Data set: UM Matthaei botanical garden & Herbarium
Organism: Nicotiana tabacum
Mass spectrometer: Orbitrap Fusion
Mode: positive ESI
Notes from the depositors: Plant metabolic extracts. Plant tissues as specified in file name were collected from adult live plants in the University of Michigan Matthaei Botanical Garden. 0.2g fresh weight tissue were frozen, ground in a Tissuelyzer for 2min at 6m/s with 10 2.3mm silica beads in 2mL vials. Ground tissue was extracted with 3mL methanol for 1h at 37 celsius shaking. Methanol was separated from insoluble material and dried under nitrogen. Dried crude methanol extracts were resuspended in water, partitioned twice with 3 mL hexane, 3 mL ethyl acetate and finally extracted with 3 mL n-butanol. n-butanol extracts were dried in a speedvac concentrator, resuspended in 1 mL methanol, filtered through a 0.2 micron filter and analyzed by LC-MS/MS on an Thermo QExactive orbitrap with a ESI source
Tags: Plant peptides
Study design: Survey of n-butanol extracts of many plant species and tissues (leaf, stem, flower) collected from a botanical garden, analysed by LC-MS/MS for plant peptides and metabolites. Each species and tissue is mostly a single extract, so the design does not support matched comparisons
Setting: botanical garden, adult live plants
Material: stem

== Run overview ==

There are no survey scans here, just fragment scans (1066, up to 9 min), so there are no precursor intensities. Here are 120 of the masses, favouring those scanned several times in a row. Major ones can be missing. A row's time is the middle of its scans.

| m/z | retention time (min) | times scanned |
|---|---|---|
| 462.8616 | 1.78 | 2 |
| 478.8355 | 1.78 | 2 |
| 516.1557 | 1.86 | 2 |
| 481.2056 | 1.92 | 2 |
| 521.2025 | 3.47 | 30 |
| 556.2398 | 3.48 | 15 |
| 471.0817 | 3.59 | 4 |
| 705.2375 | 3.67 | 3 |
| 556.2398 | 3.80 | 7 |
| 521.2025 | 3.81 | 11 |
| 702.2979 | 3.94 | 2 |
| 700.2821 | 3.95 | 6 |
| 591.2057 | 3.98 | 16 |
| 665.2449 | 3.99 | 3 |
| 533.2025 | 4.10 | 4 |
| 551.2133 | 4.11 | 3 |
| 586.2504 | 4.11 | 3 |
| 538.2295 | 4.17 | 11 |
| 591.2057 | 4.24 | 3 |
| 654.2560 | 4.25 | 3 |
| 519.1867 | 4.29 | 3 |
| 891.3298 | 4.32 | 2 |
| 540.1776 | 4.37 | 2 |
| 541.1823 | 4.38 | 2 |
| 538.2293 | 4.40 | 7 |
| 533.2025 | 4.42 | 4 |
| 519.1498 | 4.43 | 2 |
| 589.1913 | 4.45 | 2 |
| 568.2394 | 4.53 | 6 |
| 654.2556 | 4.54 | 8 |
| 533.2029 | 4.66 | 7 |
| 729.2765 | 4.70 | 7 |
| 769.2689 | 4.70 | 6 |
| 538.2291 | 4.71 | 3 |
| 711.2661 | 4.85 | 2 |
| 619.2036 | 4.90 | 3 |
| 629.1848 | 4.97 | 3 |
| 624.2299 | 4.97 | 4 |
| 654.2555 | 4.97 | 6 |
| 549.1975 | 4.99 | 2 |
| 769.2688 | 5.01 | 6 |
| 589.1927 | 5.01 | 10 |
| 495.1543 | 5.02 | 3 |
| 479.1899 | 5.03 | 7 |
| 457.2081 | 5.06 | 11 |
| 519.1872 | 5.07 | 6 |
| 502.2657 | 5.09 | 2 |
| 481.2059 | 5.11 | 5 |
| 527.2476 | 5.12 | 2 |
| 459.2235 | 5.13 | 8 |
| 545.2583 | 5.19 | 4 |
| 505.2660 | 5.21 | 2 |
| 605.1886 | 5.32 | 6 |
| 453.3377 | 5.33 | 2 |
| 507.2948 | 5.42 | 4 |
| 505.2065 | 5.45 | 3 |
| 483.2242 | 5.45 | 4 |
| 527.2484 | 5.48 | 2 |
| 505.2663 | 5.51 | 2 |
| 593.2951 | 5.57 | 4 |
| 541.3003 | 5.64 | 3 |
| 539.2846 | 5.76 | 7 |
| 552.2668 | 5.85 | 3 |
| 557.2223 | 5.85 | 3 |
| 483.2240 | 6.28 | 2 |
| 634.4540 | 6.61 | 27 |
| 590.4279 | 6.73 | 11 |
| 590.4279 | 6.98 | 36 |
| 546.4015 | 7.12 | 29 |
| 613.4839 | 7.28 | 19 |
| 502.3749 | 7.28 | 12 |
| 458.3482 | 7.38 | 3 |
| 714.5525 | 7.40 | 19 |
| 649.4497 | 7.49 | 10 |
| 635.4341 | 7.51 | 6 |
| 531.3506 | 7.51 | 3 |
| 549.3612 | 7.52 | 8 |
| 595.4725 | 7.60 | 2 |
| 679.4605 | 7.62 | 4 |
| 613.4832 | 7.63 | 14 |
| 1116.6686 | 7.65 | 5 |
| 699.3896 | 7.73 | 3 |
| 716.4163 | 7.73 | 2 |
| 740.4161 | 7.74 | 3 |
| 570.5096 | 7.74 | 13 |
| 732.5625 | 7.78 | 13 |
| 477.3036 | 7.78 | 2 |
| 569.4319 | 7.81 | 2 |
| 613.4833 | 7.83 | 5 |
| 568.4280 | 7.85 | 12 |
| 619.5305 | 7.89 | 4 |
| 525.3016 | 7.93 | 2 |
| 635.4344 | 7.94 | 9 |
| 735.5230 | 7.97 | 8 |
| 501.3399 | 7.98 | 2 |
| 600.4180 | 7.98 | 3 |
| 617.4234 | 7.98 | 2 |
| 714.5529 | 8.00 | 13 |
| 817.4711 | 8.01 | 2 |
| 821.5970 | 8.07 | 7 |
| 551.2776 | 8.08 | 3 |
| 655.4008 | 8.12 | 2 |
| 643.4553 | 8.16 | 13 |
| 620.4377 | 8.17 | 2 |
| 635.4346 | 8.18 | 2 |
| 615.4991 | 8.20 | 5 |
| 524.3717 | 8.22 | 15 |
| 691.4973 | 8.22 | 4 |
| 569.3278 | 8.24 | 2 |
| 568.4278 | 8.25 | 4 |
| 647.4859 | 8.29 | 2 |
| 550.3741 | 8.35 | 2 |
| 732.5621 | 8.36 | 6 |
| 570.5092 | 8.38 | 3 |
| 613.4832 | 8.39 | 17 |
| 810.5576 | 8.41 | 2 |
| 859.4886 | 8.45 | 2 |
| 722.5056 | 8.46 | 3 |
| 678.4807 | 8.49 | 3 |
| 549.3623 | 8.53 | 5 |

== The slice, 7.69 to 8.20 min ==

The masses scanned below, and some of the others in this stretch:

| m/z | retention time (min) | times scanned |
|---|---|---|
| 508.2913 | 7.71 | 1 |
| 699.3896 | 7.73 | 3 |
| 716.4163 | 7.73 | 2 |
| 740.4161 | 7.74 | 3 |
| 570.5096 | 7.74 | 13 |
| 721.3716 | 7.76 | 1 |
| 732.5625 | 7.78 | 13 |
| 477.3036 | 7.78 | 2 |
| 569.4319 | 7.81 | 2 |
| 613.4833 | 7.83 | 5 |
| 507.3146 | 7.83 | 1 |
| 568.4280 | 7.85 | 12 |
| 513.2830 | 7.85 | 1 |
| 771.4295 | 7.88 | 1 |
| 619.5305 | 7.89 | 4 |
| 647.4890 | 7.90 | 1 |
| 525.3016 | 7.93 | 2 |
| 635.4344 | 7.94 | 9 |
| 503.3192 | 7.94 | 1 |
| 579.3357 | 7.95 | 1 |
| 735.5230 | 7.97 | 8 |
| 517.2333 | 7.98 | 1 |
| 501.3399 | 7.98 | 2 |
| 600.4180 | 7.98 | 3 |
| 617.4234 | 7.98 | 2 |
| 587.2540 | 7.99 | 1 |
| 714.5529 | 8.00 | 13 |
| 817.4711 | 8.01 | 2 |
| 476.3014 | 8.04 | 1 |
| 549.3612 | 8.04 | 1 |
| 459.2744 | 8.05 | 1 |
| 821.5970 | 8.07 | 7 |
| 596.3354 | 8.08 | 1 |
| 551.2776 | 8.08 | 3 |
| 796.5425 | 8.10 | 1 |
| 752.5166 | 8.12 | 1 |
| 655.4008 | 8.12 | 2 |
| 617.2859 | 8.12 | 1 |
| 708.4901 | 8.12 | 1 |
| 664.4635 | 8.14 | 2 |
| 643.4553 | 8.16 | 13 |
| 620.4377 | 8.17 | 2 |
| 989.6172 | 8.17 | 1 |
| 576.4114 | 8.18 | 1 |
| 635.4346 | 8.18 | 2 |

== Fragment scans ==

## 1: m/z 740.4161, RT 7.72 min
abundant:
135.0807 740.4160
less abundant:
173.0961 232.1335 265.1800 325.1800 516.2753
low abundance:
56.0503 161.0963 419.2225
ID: Best ion formula, uncertain: C45H58NO8+. (p = 0.59).
Peak assignments: m/z 740.4160 C45H58NO8+ precursor | m/z 516.2753 C32H38NO5+ | m/z 419.2225 C27H31O4+ | m/z 325.1800 C21H25O3+ | m/z 265.1800 C16H25O3+ | m/z 232.1335 C14H18NO2+ | m/z 173.0961 C12H13O+ | m/z 161.0963 C11H13O+ | m/z 135.0807 C9H11O+ | m/z 56.0503 C3H6N+

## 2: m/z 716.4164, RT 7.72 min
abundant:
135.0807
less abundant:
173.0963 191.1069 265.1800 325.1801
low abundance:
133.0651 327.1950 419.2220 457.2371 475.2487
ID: Tentatively CCCCOCC(O)COc1ccc(C(C)(C)c2ccc(OCC(O)COc3ccc(C(C)(C)c4ccc(OCC5CO5)cc4)cc3)cc2)cc1 or a related isomer (C43H54O8, [M+NH4]+). (p = 0.51).
Peak assignments: m/z 475.2487 C30H35O5+ | m/z 457.2371 C30H33O4+ | m/z 419.2220 C27H31O4+ | m/z 327.1950 C21H27O3+ | m/z 325.1801 C21H25O3+ | m/z 265.1800 C16H25O3+ | m/z 191.1069 C12H15O2+ | m/z 173.0963 C12H13O+ | m/z 135.0807 C9H11O+ | m/z 133.0651 C9H9O+
Ranked candidates for C43H54O8 [M+NH4]+: CCCCOCC(O)COc1ccc(C(C)(C)c2ccc(OCC(O)COc3ccc(C(C)(C)c4ccc(OCC5CO5)cc4)cc3)cc2)cc1: 37% | CC(C)COCC(O)COc1ccc(C(C)(C)c2ccc(OCC(O)COc3ccc(C(C)(C)c4ccc(OCC5CO5)cc4)cc3)cc2)cc1: 15% | none of these: 48%

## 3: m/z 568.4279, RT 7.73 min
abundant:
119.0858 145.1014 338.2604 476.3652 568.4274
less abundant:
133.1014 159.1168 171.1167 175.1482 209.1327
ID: Fragments with one fitting formula: 171.1167 C13H15+, 159.1168 C12H15+, 145.1014 C11H13+, 133.1014 C10H13+, 119.0858 C9H11+. Ranked ion formulas (unconfirmed): C36H59NO2P+, score 0.14. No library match.

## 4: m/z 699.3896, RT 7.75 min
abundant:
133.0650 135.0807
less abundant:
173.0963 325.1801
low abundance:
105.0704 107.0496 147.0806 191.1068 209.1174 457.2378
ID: Appears at about the same time as scan 2, and the two masses fit one molecule, C43H54O8, as [M+NH4]+ there and [M+H]+ here. Tentatively CCCCOCC(O)COc1ccc(C(C)(C)c2ccc(OCC(O)COc3ccc(C(C)(C)c4ccc(OCC5CO5)cc4)cc3)cc2)cc1 or a related isomer (C43H54O8, [M+H]+). (p = 0.52).
Peak assignments: m/z 457.2378 C30H33O4+ | m/z 325.1801 C21H25O3+ | m/z 209.1174 C12H17O3+ | m/z 191.1068 C12H15O2+ | m/z 173.0963 C12H13O+ | m/z 147.0806 C10H11O+ | m/z 135.0807 C9H11O+ | m/z 133.0650 C9H9O+ | m/z 107.0496 C7H7O+ | m/z 105.0704 C8H9+
Ranked candidates for C43H54O8 [M+H]+: CCCCOCC(O)COc1ccc(C(C)(C)c2ccc(OCC(O)COc3ccc(C(C)(C)c4ccc(OCC5CO5)cc4)cc3)cc2)cc1: 40% | CC(C)COCC(O)COc1ccc(C(C)(C)c2ccc(OCC(O)COc3ccc(C(C)(C)c4ccc(OCC5CO5)cc4)cc3)cc2)cc1: 12% | none of these: 48%

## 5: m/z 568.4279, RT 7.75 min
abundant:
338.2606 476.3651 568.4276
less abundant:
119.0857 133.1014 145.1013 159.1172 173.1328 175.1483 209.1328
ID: Fragments with one fitting formula: 173.1328 C13H17+, 159.1172 C12H15+, 145.1013 C11H13+, 133.1014 C10H13+, 119.0857 C9H11+. Ranked ion formulas (unconfirmed): C36H59NO2P+, score 0.13. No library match.

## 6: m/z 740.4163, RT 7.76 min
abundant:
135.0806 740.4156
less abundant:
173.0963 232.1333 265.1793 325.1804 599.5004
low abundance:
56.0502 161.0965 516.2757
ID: Best ion formula, uncertain: C45H58NO8+. (p = 0.59).
Peak assignments: m/z 740.4156 C45H58NO8+ precursor | m/z 516.2757 C32H38NO5+ | m/z 325.1804 C21H25O3+ | m/z 265.1793 C16H25O3+ | m/z 232.1333 C14H18NO2+ | m/z 173.0963 C12H13O+ | m/z 161.0965 C11H13O+ | m/z 135.0806 C9H11O+ | m/z 56.0502 C3H6N+

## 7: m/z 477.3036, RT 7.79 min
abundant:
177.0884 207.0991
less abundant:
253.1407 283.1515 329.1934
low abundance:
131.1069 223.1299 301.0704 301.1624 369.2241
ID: No confident formula. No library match.

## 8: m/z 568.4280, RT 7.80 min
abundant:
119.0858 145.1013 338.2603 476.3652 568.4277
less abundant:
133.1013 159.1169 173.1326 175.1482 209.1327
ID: Fragments with one fitting formula: 173.1326 C13H17+, 159.1169 C12H15+, 145.1013 C11H13+, 133.1013 C10H13+, 119.0858 C9H11+. Ranked ion formulas (unconfirmed): C36H59NO2P+, score 0.14. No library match.

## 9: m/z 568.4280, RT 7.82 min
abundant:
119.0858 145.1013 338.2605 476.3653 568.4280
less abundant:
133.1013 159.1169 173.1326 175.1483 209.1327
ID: Fragments with one fitting formula: 173.1326 C13H17+, 159.1169 C12H15+, 145.1013 C11H13+, 133.1013 C10H13+, 119.0858 C9H11+. Ranked ion formulas (unconfirmed): C36H59NO2P+, score 0.14. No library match.

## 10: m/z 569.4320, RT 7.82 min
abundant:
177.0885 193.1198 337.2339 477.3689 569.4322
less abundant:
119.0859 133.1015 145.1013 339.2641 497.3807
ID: Fragments with one fitting formula: 145.1013 C11H13+, 133.1015 C10H13+, 119.0859 C9H11+. No confident formula. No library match.

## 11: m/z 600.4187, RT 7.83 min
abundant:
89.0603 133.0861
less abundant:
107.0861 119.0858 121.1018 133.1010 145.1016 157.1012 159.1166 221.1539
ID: Fragments with one fitting formula: 159.1166 C12H15+, 157.1012 C12H13+, 145.1016 C11H13+, 133.1010 C10H13+, 121.1018 C9H13+, 119.0858 C9H11+, 107.0861 C8H11+, 89.0603 C4H9O2+. No confident formula. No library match.

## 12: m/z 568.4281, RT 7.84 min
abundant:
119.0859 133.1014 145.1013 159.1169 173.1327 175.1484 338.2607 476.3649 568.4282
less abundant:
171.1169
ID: Fragments with one fitting formula: 173.1327 C13H17+, 171.1169 C13H15+, 159.1169 C12H15+, 145.1013 C11H13+, 133.1014 C10H13+, 119.0859 C9H11+. Ranked ion formulas (unconfirmed): C36H59NO2P+, score 0.14. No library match.

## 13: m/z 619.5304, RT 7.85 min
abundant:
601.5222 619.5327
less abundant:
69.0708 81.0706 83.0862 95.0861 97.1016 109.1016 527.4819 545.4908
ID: Best ion formula, uncertain: C39H71O5+.
Peak assignments: m/z 619.5327 C39H71O5+ precursor | m/z 601.5222 C39H69O4+ loss of H2O | m/z 527.4819 C36H63O2+ loss of C3H8O3 | m/z 109.1016 C8H13+ | m/z 97.1016 C7H13+ | m/z 95.0861 C7H11+ | m/z 83.0862 C6H11+ | m/z 81.0706 C6H9+ | m/z 69.0708 C5H9+

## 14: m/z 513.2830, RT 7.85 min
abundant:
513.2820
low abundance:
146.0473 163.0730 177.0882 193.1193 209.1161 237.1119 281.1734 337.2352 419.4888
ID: Likely CCCCOCCOCC(O)COc1ccc(C(C)(C)c2ccc(OCC(O)COC)cc2)cc1 (C28H42O7, [M+Na]+). (p = 0.70). Likely class: Benzene and substituted derivatives. Another ion of the same compound would help confirm this.
Peak assignments: m/z 513.2820 C28H42NaO7+ precursor | m/z 337.2352 C18H34NaO4+ | m/z 281.1734 C14H26NaO4+ | m/z 237.1119 C13H17O4+ | m/z 209.1161 C10H18NaO3+ | m/z 193.1193 C10H18NaO2+ | m/z 177.0882 C9H14NaO2+ | m/z 163.0730 C8H12NaO2+

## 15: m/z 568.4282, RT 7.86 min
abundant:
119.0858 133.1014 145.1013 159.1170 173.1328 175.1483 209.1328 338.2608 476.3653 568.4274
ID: Fragments with one fitting formula: 173.1328 C13H17+, 159.1170 C12H15+, 145.1013 C11H13+, 133.1014 C10H13+, 119.0858 C9H11+. Ranked ion formulas (unconfirmed): C36H59NO2P+, score 0.13. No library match.

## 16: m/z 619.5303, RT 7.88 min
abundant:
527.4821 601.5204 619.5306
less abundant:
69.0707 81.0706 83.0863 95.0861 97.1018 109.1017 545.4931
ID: Best ion formula, uncertain: C39H71O5+.
Peak assignments: m/z 619.5306 C39H71O5+ precursor | m/z 601.5204 C39H69O4+ loss of H2O | m/z 545.4931 C36H65O3+ loss of C3H6O2 | m/z 527.4821 C36H63O2+ loss of C3H8O3 | m/z 109.1017 C8H13+ | m/z 97.1018 C7H13+ | m/z 95.0861 C7H11+ | m/z 83.0863 C6H11+ | m/z 81.0706 C6H9+ | m/z 69.0707 C5H9+

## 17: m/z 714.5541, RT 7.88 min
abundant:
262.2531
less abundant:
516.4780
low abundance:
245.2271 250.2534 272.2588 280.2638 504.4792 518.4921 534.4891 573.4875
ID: A weak lead: HexCer 34:2;O3, C40H75NO9, [M+H]+. (p = 0.63).
Peak assignments: m/z 573.4875 C37H65O4+ | m/z 534.4891 C34H64NO3+ | m/z 518.4921 C34H64NO2+ | m/z 516.4780 C34H62NO2+ | m/z 504.4792 C33H62NO2+ | m/z 280.2638 C18H34NO+ | m/z 272.2588 C16H34NO2+ | m/z 262.2531 C18H32N+ | m/z 250.2534 C17H32N+ | m/z 245.2271 C18H29+

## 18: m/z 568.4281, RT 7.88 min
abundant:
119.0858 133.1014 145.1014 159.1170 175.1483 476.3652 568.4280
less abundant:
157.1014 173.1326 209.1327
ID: Fragments with one fitting formula: 173.1326 C13H17+, 159.1170 C12H15+, 157.1014 C12H13+, 145.1014 C11H13+, 133.1014 C10H13+, 119.0858 C9H11+. Ranked ion formulas (unconfirmed): C36H59NO2P+, score 0.13. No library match.

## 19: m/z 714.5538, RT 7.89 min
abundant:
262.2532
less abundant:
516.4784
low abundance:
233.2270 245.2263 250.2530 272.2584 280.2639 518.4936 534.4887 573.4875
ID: A weak lead: HexCer 34:2;O3, C40H75NO9, [M+H]+. (p = 0.63).
Peak assignments: m/z 573.4875 C37H65O4+ | m/z 534.4887 C34H64NO3+ | m/z 518.4936 C34H64NO2+ | m/z 516.4784 C34H62NO2+ | m/z 280.2639 C18H34NO+ | m/z 272.2584 C16H34NO2+ | m/z 262.2532 C18H32N+ | m/z 250.2530 C17H32N+ | m/z 245.2263 C18H29+ | m/z 233.2270 C17H29+

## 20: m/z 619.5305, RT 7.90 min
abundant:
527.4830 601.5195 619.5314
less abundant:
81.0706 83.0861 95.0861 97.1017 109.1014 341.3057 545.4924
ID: Ion C39H71O5+, likely [M+H]+ of C39H70O5; structure open. (p = 0.93). Likely class: Glycerolipids.
Peak assignments: m/z 619.5314 C39H71O5+ precursor | m/z 601.5195 C39H69O4+ loss of H2O | m/z 545.4924 C36H65O3+ loss of C3H6O2 | m/z 527.4830 C36H63O2+ loss of C3H8O3 | m/z 341.3057 C21H41O3+ | m/z 109.1014 C8H13+ | m/z 97.1017 C7H13+ | m/z 95.0861 C7H11+ | m/z 83.0861 C6H11+ | m/z 81.0706 C6H9+

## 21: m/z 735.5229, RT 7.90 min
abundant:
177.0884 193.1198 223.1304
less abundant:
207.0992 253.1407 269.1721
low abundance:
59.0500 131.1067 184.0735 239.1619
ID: Ion C37H76NaO12+, likely [M+Na]+ of C37H76O12; structure open. Another ion of the same compound would help confirm this. (p = 0.75).
Peak assignments: m/z 269.1721 C13H26NaO4+ | m/z 239.1619 C12H24NaO3+ | m/z 131.1067 C7H15O2+

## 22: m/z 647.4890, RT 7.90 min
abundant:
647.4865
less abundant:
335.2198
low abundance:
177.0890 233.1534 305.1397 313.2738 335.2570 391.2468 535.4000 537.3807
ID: Best ion formula, uncertain: C37H68NaO7+. This scan alone may not settle the call. (p = 0.71).
Peak assignments: m/z 647.4865 C37H68NaO7+ precursor | m/z 391.2468 C21H36NaO5+ | m/z 335.2198 C18H32NaO4+ | m/z 313.2738 C19H37O3+ | m/z 233.1534 C15H21O2+ | m/z 177.0890 C9H14NaO2+

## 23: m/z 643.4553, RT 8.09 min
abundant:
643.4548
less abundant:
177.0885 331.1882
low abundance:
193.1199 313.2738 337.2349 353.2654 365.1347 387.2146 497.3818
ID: Best ion formula, uncertain: C37H64NaO7+.
Peak assignments: m/z 643.4548 C37H64NaO7+ precursor | m/z 497.3818 C27H54NaO6+ | m/z 387.2146 C21H32NaO5+ | m/z 353.2654 C19H38NaO4+ | m/z 337.2349 C18H34NaO4+ | m/z 331.1882 C18H28NaO4+ | m/z 313.2738 C19H37O3+ | m/z 193.1199 C10H18NaO2+ | m/z 177.0885 C9H14NaO2+

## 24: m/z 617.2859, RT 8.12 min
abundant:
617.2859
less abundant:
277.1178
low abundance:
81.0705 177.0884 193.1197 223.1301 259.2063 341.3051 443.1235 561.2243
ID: Mass differences fit C4H8 to 561.2243. Fragments with one fitting formula: 81.0705 C6H9+. No confident formula. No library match.

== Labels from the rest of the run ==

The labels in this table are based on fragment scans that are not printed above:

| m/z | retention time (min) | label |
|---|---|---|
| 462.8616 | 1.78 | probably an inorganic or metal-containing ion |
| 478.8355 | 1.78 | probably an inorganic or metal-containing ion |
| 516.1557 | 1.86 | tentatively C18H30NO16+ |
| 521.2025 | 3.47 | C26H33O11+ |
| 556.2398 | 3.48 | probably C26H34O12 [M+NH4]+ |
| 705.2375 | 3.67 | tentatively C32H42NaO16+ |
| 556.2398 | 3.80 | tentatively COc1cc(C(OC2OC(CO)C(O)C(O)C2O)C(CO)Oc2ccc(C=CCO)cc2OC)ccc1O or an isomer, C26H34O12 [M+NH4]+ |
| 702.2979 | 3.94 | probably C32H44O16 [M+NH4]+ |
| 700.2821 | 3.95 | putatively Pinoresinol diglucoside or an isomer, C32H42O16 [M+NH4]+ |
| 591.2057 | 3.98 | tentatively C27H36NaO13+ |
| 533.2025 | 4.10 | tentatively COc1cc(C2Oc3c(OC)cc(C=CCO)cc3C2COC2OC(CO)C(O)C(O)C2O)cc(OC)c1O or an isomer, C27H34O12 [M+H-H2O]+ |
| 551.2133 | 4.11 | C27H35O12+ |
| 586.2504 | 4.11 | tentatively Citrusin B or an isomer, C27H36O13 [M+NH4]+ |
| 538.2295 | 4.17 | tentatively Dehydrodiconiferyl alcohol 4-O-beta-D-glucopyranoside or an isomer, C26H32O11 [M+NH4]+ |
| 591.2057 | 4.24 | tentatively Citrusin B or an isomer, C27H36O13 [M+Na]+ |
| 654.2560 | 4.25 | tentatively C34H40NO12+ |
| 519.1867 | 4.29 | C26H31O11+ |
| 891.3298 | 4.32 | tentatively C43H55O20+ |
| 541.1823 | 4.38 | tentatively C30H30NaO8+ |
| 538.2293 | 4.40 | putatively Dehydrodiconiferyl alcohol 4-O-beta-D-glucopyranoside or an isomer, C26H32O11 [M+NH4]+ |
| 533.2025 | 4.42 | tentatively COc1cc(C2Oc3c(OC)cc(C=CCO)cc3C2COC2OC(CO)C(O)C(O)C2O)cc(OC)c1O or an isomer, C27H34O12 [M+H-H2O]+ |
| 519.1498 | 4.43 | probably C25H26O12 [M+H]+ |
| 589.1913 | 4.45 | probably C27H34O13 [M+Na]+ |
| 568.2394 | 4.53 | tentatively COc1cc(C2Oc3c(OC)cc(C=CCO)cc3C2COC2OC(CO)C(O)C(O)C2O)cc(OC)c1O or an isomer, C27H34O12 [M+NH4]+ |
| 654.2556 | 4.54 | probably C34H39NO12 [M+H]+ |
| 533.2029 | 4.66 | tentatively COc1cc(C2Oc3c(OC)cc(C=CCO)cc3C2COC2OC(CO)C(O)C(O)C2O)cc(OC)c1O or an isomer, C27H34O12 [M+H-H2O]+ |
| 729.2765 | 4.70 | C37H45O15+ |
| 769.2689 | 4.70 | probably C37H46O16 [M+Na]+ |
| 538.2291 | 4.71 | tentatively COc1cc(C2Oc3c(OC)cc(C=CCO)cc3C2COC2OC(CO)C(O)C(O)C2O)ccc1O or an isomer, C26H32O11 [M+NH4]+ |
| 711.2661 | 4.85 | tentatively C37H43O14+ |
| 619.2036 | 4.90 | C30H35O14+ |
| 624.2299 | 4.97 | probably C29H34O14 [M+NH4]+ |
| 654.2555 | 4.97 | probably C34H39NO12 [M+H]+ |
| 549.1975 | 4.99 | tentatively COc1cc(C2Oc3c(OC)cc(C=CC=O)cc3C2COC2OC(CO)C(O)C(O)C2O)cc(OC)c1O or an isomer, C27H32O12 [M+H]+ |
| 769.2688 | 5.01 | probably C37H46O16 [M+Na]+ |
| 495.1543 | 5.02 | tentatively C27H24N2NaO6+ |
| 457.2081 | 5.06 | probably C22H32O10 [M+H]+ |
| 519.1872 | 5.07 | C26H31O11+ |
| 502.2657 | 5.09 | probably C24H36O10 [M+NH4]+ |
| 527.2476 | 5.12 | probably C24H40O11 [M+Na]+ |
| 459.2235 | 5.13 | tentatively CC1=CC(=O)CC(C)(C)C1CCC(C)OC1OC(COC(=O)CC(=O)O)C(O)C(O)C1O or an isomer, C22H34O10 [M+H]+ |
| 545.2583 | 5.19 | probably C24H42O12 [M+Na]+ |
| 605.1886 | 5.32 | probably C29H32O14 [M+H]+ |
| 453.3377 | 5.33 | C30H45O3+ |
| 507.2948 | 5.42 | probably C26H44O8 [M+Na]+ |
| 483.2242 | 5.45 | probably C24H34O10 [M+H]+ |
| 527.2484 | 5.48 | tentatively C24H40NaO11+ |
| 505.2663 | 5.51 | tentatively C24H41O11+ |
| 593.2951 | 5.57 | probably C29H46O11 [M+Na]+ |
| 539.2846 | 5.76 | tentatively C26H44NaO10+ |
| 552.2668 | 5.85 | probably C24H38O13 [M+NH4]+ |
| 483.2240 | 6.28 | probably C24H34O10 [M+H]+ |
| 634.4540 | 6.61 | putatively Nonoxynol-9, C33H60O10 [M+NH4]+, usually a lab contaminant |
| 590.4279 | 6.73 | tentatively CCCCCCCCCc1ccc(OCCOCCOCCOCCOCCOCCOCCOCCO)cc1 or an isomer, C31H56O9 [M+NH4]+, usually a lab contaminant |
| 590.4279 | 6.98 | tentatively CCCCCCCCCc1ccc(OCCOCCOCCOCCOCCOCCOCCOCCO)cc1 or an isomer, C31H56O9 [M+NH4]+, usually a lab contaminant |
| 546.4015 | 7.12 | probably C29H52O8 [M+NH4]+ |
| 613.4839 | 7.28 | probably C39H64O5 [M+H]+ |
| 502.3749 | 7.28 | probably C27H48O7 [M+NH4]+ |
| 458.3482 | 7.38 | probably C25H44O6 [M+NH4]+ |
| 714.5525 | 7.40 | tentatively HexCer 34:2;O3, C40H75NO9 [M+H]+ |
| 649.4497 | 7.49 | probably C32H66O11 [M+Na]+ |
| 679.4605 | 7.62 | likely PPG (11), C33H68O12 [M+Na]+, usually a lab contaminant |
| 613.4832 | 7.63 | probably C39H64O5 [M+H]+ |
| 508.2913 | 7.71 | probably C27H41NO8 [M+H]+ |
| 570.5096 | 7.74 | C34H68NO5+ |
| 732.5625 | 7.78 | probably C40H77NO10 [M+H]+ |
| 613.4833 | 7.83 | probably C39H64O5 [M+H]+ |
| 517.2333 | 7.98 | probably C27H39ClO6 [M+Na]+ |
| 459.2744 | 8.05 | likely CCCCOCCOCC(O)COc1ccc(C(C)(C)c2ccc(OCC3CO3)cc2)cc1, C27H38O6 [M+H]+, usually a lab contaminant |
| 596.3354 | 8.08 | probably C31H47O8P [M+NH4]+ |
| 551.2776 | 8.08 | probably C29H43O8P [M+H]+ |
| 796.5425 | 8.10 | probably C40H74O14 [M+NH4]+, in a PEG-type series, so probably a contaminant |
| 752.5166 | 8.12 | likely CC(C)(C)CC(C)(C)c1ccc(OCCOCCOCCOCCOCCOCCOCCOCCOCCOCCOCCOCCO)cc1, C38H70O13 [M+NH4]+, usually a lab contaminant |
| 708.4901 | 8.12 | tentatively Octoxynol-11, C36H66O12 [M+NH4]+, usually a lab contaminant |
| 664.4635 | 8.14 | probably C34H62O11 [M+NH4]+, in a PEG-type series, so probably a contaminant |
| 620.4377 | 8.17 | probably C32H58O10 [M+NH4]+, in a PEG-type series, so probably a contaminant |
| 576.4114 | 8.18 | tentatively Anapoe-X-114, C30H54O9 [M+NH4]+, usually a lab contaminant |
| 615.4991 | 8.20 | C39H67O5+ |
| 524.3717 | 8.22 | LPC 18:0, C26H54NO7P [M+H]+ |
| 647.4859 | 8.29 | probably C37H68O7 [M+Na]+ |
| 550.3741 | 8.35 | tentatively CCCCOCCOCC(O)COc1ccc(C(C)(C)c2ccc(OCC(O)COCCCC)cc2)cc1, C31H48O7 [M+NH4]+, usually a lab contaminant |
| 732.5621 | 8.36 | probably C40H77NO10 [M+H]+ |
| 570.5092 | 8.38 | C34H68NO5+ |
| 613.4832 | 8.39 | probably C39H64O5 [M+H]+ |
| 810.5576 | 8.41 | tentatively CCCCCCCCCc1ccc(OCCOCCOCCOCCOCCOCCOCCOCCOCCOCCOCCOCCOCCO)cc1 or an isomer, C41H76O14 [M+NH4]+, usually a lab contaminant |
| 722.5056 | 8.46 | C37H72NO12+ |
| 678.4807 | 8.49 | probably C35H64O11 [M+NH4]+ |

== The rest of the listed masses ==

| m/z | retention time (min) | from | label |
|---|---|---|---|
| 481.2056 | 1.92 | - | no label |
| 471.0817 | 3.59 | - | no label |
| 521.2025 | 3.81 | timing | probably [M+H-H2O]+ of the molecule that gives 556.2398 (C26H34O12) |
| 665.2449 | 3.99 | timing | probably [M+H-H2O]+ of the molecule that gives 700.2821 (putatively Pinoresinol diglucoside or an isomer) |
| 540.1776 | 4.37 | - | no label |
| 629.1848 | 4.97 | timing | probably [M+Na]+ of the molecule that gives 624.2299 (C29H34O14) |
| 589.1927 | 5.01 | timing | probably [M+H-H2O]+ of the molecule that gives 624.2299 (C29H34O14) |
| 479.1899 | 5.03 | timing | probably [M+Na]+ of the molecule that gives 457.2081 (C22H32O10) |
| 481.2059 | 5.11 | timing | probably [M+Na]+ of the molecule that gives 459.2235 (C22H34O10) |
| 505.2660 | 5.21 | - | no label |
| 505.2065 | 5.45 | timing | probably [M+Na]+ of the molecule that gives 483.2242 (C24H34O10) |
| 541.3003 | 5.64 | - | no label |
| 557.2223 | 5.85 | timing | probably [M+Na]+ of the molecule that gives 552.2668 (C24H38O13) |
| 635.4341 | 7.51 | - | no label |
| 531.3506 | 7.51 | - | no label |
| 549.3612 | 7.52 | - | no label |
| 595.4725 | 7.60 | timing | probably [M+H-H2O]+ of the molecule that gives 613.4832 (C39H64O5) |
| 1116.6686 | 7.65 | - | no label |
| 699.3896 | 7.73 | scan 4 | tentatively CCCCOCC(O)COc1ccc(C(C)(C)c2ccc(OCC(O)COc3ccc(C(C)(C)c4ccc(OCC5CO5)cc4)cc3)cc2)cc1 or an isomer, C43H54O8 [M+H]+ |
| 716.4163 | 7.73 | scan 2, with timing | probably [M+NH4]+ of the molecule that gives 699.3896 (C43H54O8) |
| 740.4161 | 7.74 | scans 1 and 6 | tentatively C45H58NO8+ |
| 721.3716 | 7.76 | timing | probably [M+Na]+ of the molecule that gives 699.3896 (C43H54O8) |
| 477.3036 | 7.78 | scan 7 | no label |
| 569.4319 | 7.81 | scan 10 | no label |
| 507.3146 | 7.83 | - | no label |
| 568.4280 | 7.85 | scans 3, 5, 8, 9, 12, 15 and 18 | no label |
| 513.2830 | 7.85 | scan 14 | likely CCCCOCCOCC(O)COc1ccc(C(C)(C)c2ccc(OCC(O)COC)cc2)cc1, C28H42O7 [M+Na]+ |
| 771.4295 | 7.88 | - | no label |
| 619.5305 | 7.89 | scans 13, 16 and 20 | probably C39H70O5 [M+H]+ |
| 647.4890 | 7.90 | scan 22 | tentatively C37H68NaO7+ |
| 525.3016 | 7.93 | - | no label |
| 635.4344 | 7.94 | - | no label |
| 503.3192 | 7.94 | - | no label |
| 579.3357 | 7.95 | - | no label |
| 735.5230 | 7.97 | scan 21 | probably C37H76O12 [M+Na]+ |
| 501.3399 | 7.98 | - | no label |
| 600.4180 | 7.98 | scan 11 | no label |
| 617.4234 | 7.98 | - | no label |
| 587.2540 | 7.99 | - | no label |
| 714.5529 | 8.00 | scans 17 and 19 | tentatively HexCer 34:2;O3, C40H75NO9 [M+H]+ |
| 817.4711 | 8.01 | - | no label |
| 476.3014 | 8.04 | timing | probably [M+NH4]+ of the molecule that gives 459.2744 (C27H38O6), usually a lab contaminant |
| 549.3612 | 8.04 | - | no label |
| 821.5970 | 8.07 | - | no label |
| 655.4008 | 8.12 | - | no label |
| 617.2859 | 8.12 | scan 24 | no label |
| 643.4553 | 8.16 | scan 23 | tentatively C37H64NaO7+ |
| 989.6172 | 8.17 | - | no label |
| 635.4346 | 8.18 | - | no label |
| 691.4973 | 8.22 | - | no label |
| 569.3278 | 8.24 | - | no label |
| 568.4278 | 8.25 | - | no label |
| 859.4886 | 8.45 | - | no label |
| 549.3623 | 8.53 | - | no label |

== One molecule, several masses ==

- At 3.80 min, 2 masses probably come from one molecule, tentatively COc1cc(C(OC2OC(CO)C(O)C(O)C2O)C(CO)Oc2ccc(C=CCO)cc2OC)ccc1O or an isomer (C26H34O12): 556.2398 [M+NH4]+ and 521.2025 [M+H-H2O]+.
- At 3.95 min, 2 masses probably come from one molecule, putatively Pinoresinol diglucoside or an isomer (C32H42O16): 700.2821 [M+NH4]+ and 665.2449 [M+H-H2O]+.
- At 4.97 min, 3 masses probably come from one molecule, C29H34O14: 624.2299 [M+NH4]+, 629.1848 [M+Na]+ and 589.1927 [M+H-H2O]+.
- At 5.06 min, 2 masses probably come from one molecule, C22H32O10: 457.2081 [M+H]+ and 479.1899 [M+Na]+.
- At 5.13 min, 2 masses probably come from one molecule, tentatively CC1=CC(=O)CC(C)(C)C1CCC(C)OC1OC(COC(=O)CC(=O)O)C(O)C(O)C1O or an isomer (C22H34O10): 459.2235 [M+H]+ and 481.2059 [M+Na]+.
- At 5.45 min, 2 masses probably come from one molecule, C24H34O10: 483.2242 [M+H]+ and 505.2065 [M+Na]+.
- At 5.85 min, 2 masses probably come from one molecule, C24H38O13: 552.2668 [M+NH4]+ and 557.2223 [M+Na]+.
- At 7.63 min, 2 masses probably come from one molecule, C39H64O5: 613.4832 [M+H]+ and 595.4725 [M+H-H2O]+.
- At 7.73 min, 3 masses probably come from one molecule, tentatively CCCCOCC(O)COc1ccc(C(C)(C)c2ccc(OCC(O)COc3ccc(C(C)(C)c4ccc(OCC5CO5)cc4)cc3)cc2)cc1 or an isomer (C43H54O8): 699.3896 [M+H]+, 721.3716 [M+Na]+ and 716.4163 [M+NH4]+.
- At 8.05 min, 2 masses probably come from one molecule, likely CCCCOCCOCC(O)COc1ccc(C(C)(C)c2ccc(OCC3CO3)cc2)cc1 (C27H38O6), usually a lab contaminant: 459.2744 [M+H]+ and 476.3014 [M+NH4]+.